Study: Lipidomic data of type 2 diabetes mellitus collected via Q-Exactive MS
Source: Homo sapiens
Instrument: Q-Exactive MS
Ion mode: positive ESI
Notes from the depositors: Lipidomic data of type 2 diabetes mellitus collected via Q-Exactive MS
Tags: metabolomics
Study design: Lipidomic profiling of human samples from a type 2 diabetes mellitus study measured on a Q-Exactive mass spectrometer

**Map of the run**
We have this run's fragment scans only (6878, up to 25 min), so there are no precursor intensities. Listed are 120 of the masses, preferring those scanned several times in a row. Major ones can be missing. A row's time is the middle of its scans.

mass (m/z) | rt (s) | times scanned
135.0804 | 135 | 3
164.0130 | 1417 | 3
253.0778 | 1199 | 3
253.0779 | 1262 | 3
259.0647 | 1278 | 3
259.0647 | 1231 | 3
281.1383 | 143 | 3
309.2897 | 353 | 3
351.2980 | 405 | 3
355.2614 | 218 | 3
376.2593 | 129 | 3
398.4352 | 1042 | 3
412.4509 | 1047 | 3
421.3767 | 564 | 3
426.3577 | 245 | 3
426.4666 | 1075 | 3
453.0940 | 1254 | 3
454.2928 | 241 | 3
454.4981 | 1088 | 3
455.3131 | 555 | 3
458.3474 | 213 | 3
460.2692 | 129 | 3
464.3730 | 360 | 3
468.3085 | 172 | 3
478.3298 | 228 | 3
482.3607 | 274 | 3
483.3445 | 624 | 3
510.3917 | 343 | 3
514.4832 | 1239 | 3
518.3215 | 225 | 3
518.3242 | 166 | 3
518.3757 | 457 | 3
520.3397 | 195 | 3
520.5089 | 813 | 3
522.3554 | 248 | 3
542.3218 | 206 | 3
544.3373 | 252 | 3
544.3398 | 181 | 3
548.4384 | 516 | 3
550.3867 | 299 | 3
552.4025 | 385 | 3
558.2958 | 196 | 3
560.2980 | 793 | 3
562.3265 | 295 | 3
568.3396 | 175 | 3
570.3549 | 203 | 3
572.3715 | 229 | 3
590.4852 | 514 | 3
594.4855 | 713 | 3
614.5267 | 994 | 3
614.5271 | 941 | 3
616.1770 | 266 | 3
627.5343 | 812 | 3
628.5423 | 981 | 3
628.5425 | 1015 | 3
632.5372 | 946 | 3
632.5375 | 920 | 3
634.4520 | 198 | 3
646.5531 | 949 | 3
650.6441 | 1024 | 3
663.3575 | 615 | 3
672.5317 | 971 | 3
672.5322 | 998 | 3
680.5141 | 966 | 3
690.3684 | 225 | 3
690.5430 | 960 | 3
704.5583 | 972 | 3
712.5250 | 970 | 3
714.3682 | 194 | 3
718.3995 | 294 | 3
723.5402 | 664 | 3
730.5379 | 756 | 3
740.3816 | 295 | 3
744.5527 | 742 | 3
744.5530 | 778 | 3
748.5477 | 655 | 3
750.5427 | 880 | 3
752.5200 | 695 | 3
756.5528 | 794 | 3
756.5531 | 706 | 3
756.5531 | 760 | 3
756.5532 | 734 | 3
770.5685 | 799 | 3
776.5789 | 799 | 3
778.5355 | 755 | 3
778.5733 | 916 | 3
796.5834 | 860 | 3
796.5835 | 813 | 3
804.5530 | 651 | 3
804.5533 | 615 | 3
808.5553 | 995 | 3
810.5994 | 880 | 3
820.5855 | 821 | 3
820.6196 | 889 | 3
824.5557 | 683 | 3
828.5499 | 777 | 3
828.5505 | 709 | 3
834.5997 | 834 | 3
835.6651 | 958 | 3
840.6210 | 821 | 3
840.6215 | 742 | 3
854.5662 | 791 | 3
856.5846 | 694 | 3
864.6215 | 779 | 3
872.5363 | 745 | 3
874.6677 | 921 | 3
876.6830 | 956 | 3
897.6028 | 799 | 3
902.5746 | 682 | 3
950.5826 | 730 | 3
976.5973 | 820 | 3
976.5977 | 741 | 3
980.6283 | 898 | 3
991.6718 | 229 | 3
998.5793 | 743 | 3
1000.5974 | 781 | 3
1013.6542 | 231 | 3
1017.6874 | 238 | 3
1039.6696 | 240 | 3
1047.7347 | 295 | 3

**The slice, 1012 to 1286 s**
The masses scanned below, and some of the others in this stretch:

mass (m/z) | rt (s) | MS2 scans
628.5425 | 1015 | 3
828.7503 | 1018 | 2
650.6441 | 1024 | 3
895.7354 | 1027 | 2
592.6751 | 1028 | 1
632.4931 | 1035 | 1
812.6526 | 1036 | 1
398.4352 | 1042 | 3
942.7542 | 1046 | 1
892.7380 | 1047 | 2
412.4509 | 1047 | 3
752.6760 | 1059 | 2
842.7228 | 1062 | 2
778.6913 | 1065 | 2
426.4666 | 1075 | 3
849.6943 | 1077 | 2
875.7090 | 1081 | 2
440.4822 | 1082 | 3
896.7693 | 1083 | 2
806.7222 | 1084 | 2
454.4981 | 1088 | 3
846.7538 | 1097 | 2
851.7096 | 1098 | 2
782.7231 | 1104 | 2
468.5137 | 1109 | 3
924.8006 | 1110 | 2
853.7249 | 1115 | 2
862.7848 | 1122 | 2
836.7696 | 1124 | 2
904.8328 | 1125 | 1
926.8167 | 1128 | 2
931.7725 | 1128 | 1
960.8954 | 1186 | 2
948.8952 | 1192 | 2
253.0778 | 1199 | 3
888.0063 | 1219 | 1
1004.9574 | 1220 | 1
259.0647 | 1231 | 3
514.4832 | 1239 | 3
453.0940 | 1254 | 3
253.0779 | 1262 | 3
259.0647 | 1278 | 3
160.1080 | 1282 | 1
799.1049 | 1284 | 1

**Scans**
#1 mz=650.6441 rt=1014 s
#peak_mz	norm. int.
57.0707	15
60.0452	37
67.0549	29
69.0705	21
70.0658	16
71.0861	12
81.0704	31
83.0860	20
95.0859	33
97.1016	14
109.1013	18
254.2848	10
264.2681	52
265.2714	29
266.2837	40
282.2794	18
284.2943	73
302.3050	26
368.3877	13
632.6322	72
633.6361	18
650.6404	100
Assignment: Lipid: Cer 18:1;O2/24:0 (C42H83NO3, [M+H]+). Double-bond positions are not determined.
Peak formulas, by exact mass: m/z 650.6404 precursor; m/z 282.2794 C18H36NO+; m/z 254.2848 C17H36N+; m/z 109.1013 C8H13+; m/z 97.1016 C7H13+; m/z 95.0859 C7H11+; m/z 83.0860 C6H11+; m/z 81.0704 C6H9+; m/z 71.0861 C5H11+; m/z 70.0658 C4H8N+; m/z 69.0705 C5H9+; m/z 67.0549 C5H7+; m/z 60.0452 C2H6NO+; m/z 57.0707 C4H9+

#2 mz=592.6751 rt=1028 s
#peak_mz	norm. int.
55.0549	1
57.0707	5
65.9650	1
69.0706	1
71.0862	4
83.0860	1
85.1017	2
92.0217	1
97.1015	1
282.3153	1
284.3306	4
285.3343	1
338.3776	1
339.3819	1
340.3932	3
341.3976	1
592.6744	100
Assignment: The ion is C41H86N+. Estimated probability 0.97.
Peak formulas, by exact mass: m/z 592.6744 precursor; m/z 97.1015 C7H13+; m/z 85.1017 C6H13+; m/z 83.0860 C6H11+; m/z 71.0862 C5H11+; m/z 69.0706 C5H9+; m/z 57.0707 C4H9+; m/z 55.0549 C4H7+

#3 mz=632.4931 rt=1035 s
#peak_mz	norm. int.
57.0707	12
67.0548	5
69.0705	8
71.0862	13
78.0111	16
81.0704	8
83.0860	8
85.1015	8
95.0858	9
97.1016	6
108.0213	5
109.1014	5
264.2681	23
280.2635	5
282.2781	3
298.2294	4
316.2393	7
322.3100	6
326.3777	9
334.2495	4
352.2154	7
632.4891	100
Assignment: Fragments with one fitting formula: 109.1014 C8H13+, 97.1016 C7H13+, 95.0858 C7H11+, 85.1015 C6H13+, 83.0860 C6H11+, 81.0704 C6H9+, 71.0862 C5H11+, 69.0705 C5H9+, 67.0548 C5H7+. Formula: undetermined. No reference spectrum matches.

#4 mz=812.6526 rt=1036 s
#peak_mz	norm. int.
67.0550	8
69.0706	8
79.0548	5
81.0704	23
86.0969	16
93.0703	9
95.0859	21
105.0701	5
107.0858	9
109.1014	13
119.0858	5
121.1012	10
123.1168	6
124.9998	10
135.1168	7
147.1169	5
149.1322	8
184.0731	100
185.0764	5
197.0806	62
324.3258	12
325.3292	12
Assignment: The ion is best explained as C47H91NO7P+.
Peak formulas, by exact mass: m/z 197.0806 C10H13O4+; m/z 184.0731 C5H15NO4P+; m/z 149.1322 C11H17+; m/z 147.1169 C11H15+; m/z 135.1168 C10H15+; m/z 124.9998 C2H6O4P+; m/z 123.1168 C9H15+; m/z 121.1012 C9H13+; m/z 119.0858 C9H11+; m/z 109.1014 C8H13+; m/z 107.0858 C8H11+; m/z 105.0701 C8H9+; m/z 95.0859 C7H11+; m/z 93.0703 C7H9+; m/z 86.0969 C5H12N+; m/z 81.0704 C6H9+; m/z 79.0548 C6H7+; m/z 69.0706 C5H9+; m/z 67.0550 C5H7+

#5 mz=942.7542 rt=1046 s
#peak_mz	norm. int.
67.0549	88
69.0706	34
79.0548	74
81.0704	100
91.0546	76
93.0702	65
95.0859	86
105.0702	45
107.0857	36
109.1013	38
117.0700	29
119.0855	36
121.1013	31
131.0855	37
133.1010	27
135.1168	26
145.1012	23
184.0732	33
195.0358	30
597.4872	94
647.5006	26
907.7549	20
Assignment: Precursor ion composition C61H100NO6+; no structure assigned.
Peak formulas, by exact mass: m/z 145.1012 C11H13+; m/z 135.1168 C10H15+; m/z 133.1010 C10H13+; m/z 131.0855 C10H11+; m/z 121.1013 C9H13+; m/z 119.0855 C9H11+; m/z 117.0700 C9H9+; m/z 109.1013 C8H13+; m/z 107.0857 C8H11+; m/z 105.0702 C8H9+; m/z 95.0859 C7H11+; m/z 93.0702 C7H9+; m/z 91.0546 C7H7+; m/z 81.0704 C6H9+; m/z 79.0548 C6H7+; m/z 69.0706 C5H9+; m/z 67.0549 C5H7+

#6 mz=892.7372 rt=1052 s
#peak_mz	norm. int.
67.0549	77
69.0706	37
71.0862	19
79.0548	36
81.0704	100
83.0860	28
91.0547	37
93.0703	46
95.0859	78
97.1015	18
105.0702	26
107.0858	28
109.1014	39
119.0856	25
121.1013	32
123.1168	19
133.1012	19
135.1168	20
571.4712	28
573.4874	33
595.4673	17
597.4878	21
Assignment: Likely formula C57H94O6 ([M+NH4]+, ion C57H98NO6+). Estimated probability 0.96. Likely class: Glycerolipids.
Peak formulas, by exact mass: m/z 597.4878 C39H65O4+; m/z 573.4874 C37H65O4+; m/z 135.1168 C10H15+; m/z 133.1012 C10H13+; m/z 123.1168 C9H15+; m/z 121.1013 C9H13+; m/z 119.0856 C9H11+; m/z 109.1014 C8H13+; m/z 107.0858 C8H11+; m/z 105.0702 C8H9+; m/z 97.1015 C7H13+; m/z 95.0859 C7H11+; m/z 93.0703 C7H9+; m/z 91.0547 C7H7+; m/z 83.0860 C6H11+; m/z 81.0704 C6H9+; m/z 79.0548 C6H7+; m/z 71.0862 C5H11+; m/z 69.0706 C5H9+; m/z 67.0549 C5H7+

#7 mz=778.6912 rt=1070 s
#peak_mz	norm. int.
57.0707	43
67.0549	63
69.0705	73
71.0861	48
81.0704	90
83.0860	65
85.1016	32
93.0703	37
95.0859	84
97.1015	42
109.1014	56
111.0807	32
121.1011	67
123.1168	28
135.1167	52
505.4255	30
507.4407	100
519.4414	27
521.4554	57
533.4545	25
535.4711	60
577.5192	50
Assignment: The ion is C48H92NO6+. Estimated probability 1.00. Likely class: Glycerolipids.
Peak formulas, by exact mass: m/z 577.5192 C37H69O4+; m/z 519.4414 C33H59O4+; m/z 507.4407 C32H59O4+; m/z 505.4255 C32H57O4+; m/z 135.1167 C10H15+; m/z 123.1168 C9H15+; m/z 121.1011 C9H13+; m/z 111.0807 C7H11O+; m/z 109.1014 C8H13+; m/z 97.1015 C7H13+; m/z 95.0859 C7H11+; m/z 93.0703 C7H9+; m/z 85.1016 C6H13+; m/z 83.0860 C6H11+; m/z 81.0704 C6H9+; m/z 71.0861 C5H11+; m/z 69.0705 C5H9+; m/z 67.0549 C5H7+; m/z 57.0707 C4H9+

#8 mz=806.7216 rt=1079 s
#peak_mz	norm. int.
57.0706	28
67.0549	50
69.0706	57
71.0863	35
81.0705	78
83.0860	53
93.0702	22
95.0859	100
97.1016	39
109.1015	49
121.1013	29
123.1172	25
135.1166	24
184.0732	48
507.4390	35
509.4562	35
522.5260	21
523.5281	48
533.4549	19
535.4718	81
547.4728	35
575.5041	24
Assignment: Precursor ion composition C50H96NO6+; no structure assigned.
Peak formulas, by exact mass: m/z 575.5041 C37H67O4+; m/z 547.4728 C35H63O4+; m/z 535.4718 C34H63O4+; m/z 522.5260 C34H68NO2+; m/z 509.4562 C32H61O4+; m/z 135.1166 C10H15+; m/z 123.1172 C9H15+; m/z 121.1013 C9H13+; m/z 109.1015 C8H13+; m/z 97.1016 C7H13+; m/z 95.0859 C7H11+; m/z 93.0702 C7H9+; m/z 83.0860 C6H11+; m/z 81.0705 C6H9+; m/z 71.0863 C5H11+; m/z 69.0706 C5H9+; m/z 67.0549 C5H7+; m/z 57.0706 C4H9+

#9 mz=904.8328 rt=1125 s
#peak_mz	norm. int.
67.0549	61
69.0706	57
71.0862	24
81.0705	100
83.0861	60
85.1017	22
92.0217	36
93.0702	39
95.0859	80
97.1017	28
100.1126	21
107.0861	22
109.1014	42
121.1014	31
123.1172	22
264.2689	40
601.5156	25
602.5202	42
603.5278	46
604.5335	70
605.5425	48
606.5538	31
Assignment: The ion is C57H110NO6+. Estimated probability 0.99. Likely class: Glycerolipids.
Peak formulas, by exact mass: m/z 604.5335 C38H70NO4+; m/z 264.2689 C18H34N+; m/z 123.1172 C9H15+; m/z 121.1014 C9H13+; m/z 109.1014 C8H13+; m/z 107.0861 C8H11+; m/z 97.1017 C7H13+; m/z 95.0859 C7H11+; m/z 93.0702 C7H9+; m/z 85.1017 C6H13+; m/z 83.0861 C6H11+; m/z 81.0705 C6H9+; m/z 71.0862 C5H11+; m/z 69.0706 C5H9+; m/z 67.0549 C5H7+

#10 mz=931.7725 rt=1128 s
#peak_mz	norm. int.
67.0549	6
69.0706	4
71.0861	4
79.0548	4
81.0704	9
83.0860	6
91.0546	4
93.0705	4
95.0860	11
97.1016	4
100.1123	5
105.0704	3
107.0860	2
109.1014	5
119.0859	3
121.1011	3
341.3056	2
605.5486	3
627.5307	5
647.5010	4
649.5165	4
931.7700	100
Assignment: Ion formula probably C59H104NaO6+.
Peak formulas, by exact mass: m/z 931.7700 precursor; m/z 649.5165 C41H70NaO4+; m/z 647.5010 C41H68NaO4+; m/z 605.5486 C37H74NaO4+; m/z 341.3056 C21H41O3+; m/z 121.1011 C9H13+; m/z 119.0859 C9H11+; m/z 109.1014 C8H13+; m/z 107.0860 C8H11+; m/z 105.0704 C8H9+; m/z 97.1016 C7H13+; m/z 95.0860 C7H11+; m/z 93.0705 C7H9+; m/z 91.0546 C7H7+; m/z 83.0860 C6H11+; m/z 81.0704 C6H9+; m/z 79.0548 C6H7+; m/z 71.0861 C5H11+; m/z 69.0706 C5H9+; m/z 67.0549 C5H7+

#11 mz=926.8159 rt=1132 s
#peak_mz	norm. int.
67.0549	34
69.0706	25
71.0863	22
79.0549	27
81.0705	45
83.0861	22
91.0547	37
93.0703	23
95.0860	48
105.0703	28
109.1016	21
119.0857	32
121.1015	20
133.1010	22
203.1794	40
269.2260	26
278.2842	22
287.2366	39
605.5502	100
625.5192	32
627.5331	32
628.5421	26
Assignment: The ion is C59H108NO6+. Estimated probability 1.00. Likely class: Glycerolipids.
Peak formulas, by exact mass: m/z 628.5421 C41H72O4+•; m/z 625.5192 C41H69O4+; m/z 605.5502 C39H73O4+; m/z 278.2842 C19H36N+; m/z 203.1794 C15H23+; m/z 133.1010 C10H13+; m/z 121.1015 C9H13+; m/z 119.0857 C9H11+; m/z 109.1016 C8H13+; m/z 105.0703 C8H9+; m/z 95.0860 C7H11+; m/z 93.0703 C7H9+; m/z 91.0547 C7H7+; m/z 83.0861 C6H11+; m/z 81.0705 C6H9+; m/z 79.0549 C6H7+; m/z 71.0863 C5H11+; m/z 69.0706 C5H9+; m/z 67.0549 C5H7+

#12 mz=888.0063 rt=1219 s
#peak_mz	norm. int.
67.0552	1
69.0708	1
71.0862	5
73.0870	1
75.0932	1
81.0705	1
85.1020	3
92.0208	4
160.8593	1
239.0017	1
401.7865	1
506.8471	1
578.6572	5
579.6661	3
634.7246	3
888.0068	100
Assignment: Fragments with one fitting formula: 85.1020 C6H13+, 81.0705 C6H9+, 71.0862 C5H11+. Formula: undetermined. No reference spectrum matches.

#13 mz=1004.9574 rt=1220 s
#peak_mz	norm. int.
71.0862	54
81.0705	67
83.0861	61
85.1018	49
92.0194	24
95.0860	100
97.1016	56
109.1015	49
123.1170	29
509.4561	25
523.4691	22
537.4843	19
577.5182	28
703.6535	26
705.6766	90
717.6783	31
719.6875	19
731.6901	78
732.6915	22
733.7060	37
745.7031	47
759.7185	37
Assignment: [M+NH4]+ of TG 61:1, C64H122O6 (rule-based lipid annotation). Sum composition; the individual chains are not resolved.
Peak formulas, by exact mass: m/z 717.6783 C47H89O4+; m/z 705.6766 C46H89O4+; m/z 509.4561 C32H61O4+; m/z 123.1170 C9H15+; m/z 109.1015 C8H13+; m/z 97.1016 C7H13+; m/z 95.0860 C7H11+; m/z 85.1018 C6H13+; m/z 83.0861 C6H11+; m/z 81.0705 C6H9+; m/z 71.0862 C5H11+

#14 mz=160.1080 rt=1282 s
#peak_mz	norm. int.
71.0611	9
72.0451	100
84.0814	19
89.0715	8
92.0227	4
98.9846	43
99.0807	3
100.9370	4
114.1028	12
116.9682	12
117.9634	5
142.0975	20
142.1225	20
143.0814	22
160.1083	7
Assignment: The ion is C6H14N3O2+. Estimated probability 0.99.
Peak formulas, by exact mass: m/z 160.1083 precursor; m/z 143.0814 C6H11N2O2+ (loss of NH3); m/z 142.0975 C6H12N3O+ (loss of H2O); m/z 114.1028 C5H12N3+ (loss of CH2O2); m/z 89.0715 C3H9N2O+ (loss of C3H5NO); m/z 84.0814 C5H10N+ (loss of CH4N2O2); m/z 72.0451 C3H6NO+ (loss of C3H8N2O); m/z 71.0611 C3H7N2+ (loss of C3H7NO2)

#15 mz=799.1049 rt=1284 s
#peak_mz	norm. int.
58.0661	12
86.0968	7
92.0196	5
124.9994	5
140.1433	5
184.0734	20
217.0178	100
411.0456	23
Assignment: Fragments with one fitting formula: 140.1433 C9H18N+, 86.0968 C5H12N+. Formula: undetermined. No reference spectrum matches.

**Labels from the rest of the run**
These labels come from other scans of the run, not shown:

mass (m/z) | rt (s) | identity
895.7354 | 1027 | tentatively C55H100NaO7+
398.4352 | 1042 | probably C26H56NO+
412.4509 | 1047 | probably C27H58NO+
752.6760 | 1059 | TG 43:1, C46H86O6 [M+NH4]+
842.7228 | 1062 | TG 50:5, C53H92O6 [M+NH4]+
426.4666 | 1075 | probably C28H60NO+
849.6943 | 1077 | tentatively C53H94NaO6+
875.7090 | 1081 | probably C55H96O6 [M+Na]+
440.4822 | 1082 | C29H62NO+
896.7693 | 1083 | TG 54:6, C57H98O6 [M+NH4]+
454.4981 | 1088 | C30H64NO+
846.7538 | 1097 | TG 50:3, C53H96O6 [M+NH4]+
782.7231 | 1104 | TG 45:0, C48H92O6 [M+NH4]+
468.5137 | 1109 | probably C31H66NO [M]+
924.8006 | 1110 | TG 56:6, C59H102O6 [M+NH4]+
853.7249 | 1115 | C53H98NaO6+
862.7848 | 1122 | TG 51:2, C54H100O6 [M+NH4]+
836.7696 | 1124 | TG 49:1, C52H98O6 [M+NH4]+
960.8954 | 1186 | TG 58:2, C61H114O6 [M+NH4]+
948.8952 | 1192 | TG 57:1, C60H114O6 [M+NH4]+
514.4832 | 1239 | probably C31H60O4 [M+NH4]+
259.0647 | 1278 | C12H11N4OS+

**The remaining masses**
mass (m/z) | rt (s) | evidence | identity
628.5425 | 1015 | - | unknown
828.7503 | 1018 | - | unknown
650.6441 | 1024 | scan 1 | Cer 18:1;O2/24:0, C42H83NO3 [M+H]+
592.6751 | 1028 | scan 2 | C41H86N+
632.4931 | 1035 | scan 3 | unknown
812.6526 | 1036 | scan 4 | C47H91NO7P+
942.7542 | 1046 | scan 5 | C61H100NO6+
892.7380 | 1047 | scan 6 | probably C57H94O6 [M+NH4]+
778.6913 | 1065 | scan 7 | C48H92NO6+
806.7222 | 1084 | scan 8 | C50H96NO6+
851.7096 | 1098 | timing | probably [M+Na]+ of the molecule that gives 846.7538 (TG 50:3)
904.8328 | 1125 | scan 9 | C57H110NO6+
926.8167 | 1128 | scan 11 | C59H108NO6+
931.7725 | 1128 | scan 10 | tentatively C59H104NaO6+
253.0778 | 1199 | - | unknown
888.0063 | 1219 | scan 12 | unknown
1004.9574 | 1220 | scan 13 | TG 61:1, C64H122O6 [M+NH4]+
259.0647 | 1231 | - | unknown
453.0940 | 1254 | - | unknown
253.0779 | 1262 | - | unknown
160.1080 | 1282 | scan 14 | C6H14N3O2+
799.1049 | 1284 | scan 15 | unknown

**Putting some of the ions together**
- At 1097 s, 2 masses probably come from one molecule, TG 50:3 (C53H96O6): 846.7538 [M+NH4]+ and 851.7096 [M+Na]+.